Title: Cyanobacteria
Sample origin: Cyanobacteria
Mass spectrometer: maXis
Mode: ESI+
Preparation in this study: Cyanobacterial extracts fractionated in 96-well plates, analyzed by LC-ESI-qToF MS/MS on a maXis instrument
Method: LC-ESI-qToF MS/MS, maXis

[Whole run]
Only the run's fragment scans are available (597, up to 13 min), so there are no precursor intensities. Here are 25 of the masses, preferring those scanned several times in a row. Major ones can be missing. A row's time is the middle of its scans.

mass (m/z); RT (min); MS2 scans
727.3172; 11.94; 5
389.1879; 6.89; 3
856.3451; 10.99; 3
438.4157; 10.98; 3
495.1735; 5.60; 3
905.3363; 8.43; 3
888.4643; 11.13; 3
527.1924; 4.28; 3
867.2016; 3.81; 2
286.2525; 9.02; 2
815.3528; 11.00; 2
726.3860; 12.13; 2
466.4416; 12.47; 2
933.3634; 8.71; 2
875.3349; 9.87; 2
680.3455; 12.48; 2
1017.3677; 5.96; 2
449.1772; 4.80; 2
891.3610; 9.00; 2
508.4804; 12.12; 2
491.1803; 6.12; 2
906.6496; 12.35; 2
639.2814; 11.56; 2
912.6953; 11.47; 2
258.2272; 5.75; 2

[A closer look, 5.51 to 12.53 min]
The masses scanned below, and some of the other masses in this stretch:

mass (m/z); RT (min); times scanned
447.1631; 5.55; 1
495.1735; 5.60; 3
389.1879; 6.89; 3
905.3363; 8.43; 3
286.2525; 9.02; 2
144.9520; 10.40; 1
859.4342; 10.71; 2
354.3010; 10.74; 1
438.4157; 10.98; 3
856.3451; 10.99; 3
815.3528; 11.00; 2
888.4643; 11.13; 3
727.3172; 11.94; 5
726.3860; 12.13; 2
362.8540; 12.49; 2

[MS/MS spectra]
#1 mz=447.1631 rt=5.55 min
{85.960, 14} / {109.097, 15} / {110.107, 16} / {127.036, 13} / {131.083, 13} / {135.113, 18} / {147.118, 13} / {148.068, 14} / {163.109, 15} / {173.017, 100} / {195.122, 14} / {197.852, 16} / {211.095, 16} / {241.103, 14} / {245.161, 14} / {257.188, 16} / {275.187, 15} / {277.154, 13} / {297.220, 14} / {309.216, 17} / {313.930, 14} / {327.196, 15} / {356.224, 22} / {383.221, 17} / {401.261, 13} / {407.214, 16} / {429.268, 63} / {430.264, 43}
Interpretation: Tentative composition C21H28NaO9+. This spectrum alone may not be enough to confirm it.

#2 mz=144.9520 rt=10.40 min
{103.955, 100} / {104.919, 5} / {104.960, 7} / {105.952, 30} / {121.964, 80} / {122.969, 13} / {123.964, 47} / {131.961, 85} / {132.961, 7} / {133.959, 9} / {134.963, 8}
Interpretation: Likely inorganic or metal-containing ion. Estimated probability 0.80.

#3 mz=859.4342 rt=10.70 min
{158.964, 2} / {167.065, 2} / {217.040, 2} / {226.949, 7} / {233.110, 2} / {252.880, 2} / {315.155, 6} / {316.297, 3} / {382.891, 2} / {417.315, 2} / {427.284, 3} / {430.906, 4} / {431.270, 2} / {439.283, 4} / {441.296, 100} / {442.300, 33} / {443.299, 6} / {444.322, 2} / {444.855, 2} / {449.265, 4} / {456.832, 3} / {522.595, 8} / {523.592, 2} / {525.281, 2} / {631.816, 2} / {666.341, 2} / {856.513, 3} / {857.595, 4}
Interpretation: Tentative composition C42H67O18+. Estimated probability 0.53.
Peak assignments: 441.296 C28H41O4+

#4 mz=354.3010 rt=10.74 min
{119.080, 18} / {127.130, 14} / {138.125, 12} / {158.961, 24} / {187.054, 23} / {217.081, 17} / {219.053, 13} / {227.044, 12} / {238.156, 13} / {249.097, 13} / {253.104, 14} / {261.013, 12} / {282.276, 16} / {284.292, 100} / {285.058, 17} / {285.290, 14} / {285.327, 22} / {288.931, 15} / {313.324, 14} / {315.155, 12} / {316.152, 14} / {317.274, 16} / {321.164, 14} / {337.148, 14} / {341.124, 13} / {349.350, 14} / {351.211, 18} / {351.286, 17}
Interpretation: Tentative composition C21H40NO3+.

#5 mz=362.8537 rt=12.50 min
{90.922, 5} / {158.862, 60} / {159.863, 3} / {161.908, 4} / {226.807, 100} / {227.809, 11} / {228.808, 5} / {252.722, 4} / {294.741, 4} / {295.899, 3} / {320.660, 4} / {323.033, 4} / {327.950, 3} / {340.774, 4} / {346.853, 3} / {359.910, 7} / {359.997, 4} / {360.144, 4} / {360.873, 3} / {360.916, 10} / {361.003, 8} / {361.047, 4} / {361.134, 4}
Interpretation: Likely inorganic or metal-containing ion. This scan alone may not settle the call. Estimated probability 0.78.

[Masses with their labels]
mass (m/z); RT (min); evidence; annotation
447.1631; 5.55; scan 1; tentatively C21H28NaO9+
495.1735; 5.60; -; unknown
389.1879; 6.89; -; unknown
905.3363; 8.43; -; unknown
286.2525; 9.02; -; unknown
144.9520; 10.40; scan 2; probably an inorganic or metal-containing ion
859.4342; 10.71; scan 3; tentatively C42H67O18+
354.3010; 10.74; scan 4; tentatively C21H40NO3+
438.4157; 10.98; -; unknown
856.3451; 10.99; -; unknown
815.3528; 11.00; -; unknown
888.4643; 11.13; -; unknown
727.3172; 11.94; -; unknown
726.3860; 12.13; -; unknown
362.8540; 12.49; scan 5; probably an inorganic or metal-containing ion